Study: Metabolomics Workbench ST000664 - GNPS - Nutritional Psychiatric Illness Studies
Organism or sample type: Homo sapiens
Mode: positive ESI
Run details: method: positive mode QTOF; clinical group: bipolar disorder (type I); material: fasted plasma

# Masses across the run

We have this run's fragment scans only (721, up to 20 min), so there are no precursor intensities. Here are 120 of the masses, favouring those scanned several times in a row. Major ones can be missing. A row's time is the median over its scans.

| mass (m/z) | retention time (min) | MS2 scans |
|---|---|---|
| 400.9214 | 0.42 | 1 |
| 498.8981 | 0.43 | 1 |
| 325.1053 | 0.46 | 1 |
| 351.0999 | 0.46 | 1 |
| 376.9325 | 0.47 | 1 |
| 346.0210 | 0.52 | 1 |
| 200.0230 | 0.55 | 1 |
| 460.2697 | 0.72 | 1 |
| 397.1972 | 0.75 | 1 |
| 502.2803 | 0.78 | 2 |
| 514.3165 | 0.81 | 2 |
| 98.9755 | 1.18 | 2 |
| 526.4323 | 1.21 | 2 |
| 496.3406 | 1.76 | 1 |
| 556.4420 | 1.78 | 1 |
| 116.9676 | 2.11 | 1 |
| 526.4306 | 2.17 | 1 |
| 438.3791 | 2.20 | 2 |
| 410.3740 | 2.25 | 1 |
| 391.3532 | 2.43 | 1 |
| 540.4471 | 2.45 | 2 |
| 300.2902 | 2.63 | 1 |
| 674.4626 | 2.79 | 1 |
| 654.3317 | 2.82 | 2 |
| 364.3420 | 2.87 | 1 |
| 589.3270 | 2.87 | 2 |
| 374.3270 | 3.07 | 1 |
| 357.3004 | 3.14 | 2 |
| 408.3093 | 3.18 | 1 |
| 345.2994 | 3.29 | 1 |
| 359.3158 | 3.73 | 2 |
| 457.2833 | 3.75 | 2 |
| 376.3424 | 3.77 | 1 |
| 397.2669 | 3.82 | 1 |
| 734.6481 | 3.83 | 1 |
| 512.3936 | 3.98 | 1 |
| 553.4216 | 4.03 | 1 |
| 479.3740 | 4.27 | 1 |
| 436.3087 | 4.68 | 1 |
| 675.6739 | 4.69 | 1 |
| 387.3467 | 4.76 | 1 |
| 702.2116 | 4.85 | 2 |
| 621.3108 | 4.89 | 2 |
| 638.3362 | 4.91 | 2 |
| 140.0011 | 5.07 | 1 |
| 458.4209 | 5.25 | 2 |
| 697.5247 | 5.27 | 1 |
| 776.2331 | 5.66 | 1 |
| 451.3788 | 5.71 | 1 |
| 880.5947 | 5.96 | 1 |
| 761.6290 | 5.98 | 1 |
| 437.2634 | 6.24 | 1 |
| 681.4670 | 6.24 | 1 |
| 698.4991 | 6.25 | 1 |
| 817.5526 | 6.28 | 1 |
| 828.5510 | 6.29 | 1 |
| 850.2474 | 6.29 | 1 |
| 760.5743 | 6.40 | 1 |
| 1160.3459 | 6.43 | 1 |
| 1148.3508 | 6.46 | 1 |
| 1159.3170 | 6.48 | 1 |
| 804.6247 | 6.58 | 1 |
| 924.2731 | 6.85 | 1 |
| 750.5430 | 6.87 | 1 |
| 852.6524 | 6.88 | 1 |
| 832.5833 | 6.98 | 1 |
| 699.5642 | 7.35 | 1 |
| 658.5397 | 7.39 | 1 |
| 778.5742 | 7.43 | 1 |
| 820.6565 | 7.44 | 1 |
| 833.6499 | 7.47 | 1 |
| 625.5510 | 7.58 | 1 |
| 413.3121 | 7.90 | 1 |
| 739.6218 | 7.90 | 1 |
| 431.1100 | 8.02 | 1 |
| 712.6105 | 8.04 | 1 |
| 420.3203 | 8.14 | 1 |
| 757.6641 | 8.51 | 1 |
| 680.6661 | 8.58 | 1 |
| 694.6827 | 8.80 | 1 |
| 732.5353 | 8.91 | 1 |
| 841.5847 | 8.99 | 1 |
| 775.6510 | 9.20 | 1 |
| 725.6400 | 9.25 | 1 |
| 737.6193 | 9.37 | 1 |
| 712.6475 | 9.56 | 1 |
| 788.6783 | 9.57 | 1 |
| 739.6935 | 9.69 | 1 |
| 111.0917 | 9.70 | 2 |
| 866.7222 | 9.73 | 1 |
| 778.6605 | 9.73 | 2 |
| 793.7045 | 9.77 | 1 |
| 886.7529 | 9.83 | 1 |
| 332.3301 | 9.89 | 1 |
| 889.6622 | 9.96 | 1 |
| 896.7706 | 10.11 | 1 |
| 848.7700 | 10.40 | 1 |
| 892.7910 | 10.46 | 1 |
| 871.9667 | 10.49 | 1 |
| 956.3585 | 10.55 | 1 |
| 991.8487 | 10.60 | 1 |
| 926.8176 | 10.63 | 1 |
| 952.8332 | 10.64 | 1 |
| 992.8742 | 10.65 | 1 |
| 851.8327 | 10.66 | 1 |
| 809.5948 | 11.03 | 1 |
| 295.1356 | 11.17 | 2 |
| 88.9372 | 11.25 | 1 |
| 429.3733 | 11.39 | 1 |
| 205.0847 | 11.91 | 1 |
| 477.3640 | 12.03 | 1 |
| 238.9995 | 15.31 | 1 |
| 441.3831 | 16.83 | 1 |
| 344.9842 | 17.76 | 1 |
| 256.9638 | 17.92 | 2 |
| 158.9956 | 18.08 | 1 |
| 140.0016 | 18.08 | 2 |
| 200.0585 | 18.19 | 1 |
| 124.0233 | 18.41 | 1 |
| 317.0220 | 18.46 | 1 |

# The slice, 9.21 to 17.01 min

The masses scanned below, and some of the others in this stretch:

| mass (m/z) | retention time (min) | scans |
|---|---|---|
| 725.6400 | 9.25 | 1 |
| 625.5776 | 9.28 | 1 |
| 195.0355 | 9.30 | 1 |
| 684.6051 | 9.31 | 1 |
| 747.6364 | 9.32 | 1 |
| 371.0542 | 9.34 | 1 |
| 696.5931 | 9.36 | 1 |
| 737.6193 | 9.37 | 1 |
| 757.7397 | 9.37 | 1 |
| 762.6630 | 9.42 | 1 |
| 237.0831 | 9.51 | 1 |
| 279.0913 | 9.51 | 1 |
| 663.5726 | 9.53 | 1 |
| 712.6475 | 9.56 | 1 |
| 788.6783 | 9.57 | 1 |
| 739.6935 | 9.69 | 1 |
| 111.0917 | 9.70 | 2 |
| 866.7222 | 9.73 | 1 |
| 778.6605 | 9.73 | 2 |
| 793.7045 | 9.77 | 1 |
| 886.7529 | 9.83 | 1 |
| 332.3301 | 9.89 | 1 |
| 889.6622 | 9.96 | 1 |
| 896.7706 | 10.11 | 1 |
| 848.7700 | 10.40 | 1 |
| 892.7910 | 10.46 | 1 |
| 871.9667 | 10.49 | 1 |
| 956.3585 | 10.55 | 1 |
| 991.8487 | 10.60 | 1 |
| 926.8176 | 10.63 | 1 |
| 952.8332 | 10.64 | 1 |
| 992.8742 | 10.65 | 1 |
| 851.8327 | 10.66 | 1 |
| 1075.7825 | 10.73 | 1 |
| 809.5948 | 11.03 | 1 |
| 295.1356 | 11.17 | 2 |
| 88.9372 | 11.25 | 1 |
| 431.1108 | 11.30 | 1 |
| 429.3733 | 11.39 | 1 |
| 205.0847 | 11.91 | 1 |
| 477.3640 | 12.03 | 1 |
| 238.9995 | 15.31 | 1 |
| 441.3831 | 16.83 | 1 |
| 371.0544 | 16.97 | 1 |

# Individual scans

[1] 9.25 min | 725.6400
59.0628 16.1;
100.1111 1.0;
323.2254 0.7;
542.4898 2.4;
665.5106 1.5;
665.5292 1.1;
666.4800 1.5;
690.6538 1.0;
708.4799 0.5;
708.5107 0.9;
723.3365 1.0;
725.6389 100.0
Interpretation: Tentative composition C43H85N2O6+. Another ion of the same compound would help confirm this.

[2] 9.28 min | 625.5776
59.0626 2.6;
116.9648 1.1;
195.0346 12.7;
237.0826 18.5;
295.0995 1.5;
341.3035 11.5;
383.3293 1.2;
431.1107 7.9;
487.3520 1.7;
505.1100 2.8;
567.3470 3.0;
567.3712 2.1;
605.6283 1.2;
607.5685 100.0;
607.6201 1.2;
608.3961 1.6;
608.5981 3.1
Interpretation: Tentative composition C39H77O5+. Another ion of the same compound would help confirm this. Estimated probability 0.67.
Peak formulas, by exact mass:
607.5685 C39H75O4+ loss of H2O

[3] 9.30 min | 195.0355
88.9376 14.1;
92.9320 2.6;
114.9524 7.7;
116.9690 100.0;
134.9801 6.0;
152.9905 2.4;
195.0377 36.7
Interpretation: Likely inorganic or metal-containing ion. Estimated probability 0.80.

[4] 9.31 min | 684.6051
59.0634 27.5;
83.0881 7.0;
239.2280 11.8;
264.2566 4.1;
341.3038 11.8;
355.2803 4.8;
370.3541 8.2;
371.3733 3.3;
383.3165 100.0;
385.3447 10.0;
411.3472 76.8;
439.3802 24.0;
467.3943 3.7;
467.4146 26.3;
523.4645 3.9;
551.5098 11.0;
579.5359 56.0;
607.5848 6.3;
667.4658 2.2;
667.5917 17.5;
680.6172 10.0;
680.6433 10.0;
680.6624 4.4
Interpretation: Tentative formulas, best first: C43H78N3O3+ 0.30.

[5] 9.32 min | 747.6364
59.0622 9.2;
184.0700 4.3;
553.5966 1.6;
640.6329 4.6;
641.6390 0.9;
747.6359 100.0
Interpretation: Tentative composition C42H88N2O6P+. This scan alone may not settle the call.

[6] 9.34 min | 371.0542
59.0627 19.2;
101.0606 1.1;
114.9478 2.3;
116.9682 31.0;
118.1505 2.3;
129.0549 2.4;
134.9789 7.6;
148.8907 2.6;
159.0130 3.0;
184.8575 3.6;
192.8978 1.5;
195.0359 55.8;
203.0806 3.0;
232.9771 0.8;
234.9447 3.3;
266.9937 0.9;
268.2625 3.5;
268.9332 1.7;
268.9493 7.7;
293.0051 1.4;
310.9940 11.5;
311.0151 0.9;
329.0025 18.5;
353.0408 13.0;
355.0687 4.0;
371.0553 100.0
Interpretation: Likely metal adduct ion. This scan alone may not settle the call. Estimated probability 0.76.

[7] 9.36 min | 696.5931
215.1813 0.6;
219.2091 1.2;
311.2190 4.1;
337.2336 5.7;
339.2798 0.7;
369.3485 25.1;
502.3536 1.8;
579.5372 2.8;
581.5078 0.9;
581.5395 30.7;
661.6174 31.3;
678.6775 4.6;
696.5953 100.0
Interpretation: Ion formula C45H78NO4+; adduct and structure open. This scan alone may not settle the call.

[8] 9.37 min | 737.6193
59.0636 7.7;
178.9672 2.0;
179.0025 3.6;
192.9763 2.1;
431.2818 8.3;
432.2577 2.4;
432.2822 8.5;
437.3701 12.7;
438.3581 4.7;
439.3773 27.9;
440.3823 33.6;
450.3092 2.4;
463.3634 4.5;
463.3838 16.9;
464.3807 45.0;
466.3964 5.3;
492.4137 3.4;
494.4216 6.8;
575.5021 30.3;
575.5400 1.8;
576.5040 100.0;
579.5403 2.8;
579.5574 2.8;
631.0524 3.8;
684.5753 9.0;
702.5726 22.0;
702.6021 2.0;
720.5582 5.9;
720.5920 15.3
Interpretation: Tentative composition C47H81N2O4+. Another ion of the same compound would help confirm this. Estimated probability 0.72.
Peak formulas, by exact mass:
438.3581 C26H48NO4+
439.3773 C27H51O4+
463.3838 C32H49NO+•
494.4216 C30H56NO4+
575.5021 C37H67O4+
576.5040 C39H64N2O+•
684.5753 C47H74NO2+ loss of 2 H2O + NH3
720.5920 C47H78NO4+ loss of NH3

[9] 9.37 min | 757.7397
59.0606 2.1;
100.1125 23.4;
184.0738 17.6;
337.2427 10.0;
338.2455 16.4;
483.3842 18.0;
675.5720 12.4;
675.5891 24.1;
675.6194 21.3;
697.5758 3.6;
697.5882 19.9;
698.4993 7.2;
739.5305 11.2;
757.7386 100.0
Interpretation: Small ions: 100.1125 C6H14N+, 59.0606 C2H7N2+.

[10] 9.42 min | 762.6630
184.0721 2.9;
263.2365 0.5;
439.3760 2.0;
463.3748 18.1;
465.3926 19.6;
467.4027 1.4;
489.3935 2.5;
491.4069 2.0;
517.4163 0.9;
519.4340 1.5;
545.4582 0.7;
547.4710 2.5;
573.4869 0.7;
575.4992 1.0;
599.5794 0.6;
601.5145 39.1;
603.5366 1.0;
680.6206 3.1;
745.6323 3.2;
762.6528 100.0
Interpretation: Ion formula C47H88NO6+; adduct and structure open. This scan alone may not settle the call.

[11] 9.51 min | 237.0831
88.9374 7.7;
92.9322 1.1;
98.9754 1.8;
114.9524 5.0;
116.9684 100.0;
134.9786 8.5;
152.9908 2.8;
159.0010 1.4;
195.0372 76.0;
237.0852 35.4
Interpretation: Likely inorganic or metal-containing ion. Estimated probability 0.93.

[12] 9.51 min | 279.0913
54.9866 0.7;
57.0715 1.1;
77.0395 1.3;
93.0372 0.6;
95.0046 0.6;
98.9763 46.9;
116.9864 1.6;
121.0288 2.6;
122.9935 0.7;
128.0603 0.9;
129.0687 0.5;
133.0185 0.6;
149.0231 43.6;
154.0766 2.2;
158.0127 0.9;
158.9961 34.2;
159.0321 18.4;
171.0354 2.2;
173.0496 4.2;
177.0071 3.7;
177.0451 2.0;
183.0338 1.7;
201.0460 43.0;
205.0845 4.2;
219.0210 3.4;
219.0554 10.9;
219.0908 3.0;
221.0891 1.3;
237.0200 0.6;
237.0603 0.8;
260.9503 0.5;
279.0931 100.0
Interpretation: Likely metal adduct ion. Estimated probability 0.56.

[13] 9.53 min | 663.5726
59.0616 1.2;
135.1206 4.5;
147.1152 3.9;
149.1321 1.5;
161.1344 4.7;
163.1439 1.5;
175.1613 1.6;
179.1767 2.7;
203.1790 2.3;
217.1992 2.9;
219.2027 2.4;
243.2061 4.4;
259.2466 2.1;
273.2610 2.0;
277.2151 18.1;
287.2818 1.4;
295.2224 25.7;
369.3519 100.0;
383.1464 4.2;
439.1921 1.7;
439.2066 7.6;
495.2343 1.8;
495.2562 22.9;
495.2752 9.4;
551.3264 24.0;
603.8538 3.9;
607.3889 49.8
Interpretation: Likely formula C45H74O3 ([M+H]+, ion C45H75O3+).

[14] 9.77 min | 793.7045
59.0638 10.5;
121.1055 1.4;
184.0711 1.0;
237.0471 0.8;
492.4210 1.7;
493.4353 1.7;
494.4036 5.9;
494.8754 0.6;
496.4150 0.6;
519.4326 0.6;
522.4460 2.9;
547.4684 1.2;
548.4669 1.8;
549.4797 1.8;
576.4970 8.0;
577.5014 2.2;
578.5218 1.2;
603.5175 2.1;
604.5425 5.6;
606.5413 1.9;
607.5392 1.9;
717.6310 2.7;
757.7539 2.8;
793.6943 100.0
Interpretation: Tentative composition C48H93N2O6+. Another ion of the same compound would help confirm this.

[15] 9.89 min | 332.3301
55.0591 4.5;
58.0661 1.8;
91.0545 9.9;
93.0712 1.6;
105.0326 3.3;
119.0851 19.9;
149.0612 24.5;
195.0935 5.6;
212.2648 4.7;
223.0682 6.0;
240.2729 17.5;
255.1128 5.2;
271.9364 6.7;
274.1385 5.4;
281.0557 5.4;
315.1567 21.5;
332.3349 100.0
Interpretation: Small ions: 119.0851 C9H11+, 91.0545 C7H7+.

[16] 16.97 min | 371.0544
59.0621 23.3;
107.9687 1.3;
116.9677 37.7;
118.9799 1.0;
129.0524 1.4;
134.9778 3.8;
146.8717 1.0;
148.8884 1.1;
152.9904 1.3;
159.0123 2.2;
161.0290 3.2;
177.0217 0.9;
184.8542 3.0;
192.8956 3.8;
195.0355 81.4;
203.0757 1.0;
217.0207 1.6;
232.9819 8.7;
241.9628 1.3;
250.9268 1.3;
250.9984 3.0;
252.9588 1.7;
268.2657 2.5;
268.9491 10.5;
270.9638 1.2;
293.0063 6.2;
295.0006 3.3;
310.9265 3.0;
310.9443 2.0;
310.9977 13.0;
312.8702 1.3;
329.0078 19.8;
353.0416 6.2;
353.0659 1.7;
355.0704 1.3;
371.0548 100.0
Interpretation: Likely metal adduct ion. This scan alone may not settle the call. Estimated probability 0.76.

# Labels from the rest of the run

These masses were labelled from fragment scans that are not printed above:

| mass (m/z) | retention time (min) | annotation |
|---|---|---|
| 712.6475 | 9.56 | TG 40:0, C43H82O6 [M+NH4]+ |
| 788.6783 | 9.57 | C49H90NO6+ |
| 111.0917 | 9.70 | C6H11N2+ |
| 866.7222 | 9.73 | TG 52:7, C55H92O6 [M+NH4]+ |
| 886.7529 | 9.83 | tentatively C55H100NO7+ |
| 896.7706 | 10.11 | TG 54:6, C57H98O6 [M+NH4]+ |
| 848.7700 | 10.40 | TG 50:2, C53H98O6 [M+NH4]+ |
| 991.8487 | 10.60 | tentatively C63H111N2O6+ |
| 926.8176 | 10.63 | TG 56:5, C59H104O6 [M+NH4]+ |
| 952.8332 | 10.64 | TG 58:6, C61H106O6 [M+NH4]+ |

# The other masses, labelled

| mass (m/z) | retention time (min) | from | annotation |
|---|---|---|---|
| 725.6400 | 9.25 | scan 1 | tentatively C43H85N2O6+ |
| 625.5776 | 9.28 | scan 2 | tentatively C39H77O5+ |
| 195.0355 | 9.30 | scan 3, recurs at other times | probably an inorganic or metal-containing ion (perhaps background, or a peak's tail) |
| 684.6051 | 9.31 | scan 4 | unknown |
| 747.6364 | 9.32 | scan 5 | tentatively C42H88N2O6P+ |
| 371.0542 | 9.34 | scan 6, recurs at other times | probably a metal adduct ion (perhaps background, or a peak's tail) |
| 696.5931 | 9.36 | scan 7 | probably C45H78NO4+ |
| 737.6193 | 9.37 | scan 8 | tentatively C47H81N2O4+ |
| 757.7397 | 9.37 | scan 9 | unknown |
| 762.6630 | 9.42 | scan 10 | probably C47H88NO6+ |
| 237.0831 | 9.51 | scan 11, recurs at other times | probably an inorganic or metal-containing ion (perhaps background, or a peak's tail) |
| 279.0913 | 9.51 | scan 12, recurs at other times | probably a metal adduct ion (perhaps background, or a peak's tail) |
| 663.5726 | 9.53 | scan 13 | probably C45H74O3 [M+H]+ |
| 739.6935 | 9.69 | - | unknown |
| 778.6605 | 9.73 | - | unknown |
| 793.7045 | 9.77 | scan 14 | tentatively C48H93N2O6+ |
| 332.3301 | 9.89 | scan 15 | unknown |
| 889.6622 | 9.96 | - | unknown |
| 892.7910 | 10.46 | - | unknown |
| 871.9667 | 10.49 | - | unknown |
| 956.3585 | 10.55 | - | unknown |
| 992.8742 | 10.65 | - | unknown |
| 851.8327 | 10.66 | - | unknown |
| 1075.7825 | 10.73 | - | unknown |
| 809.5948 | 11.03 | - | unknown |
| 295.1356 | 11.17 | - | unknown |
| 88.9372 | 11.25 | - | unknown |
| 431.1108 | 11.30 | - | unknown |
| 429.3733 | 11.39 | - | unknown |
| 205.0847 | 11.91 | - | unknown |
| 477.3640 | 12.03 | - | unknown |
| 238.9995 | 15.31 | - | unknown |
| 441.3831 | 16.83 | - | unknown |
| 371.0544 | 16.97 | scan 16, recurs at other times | probably a metal adduct ion (perhaps background, or a peak's tail) |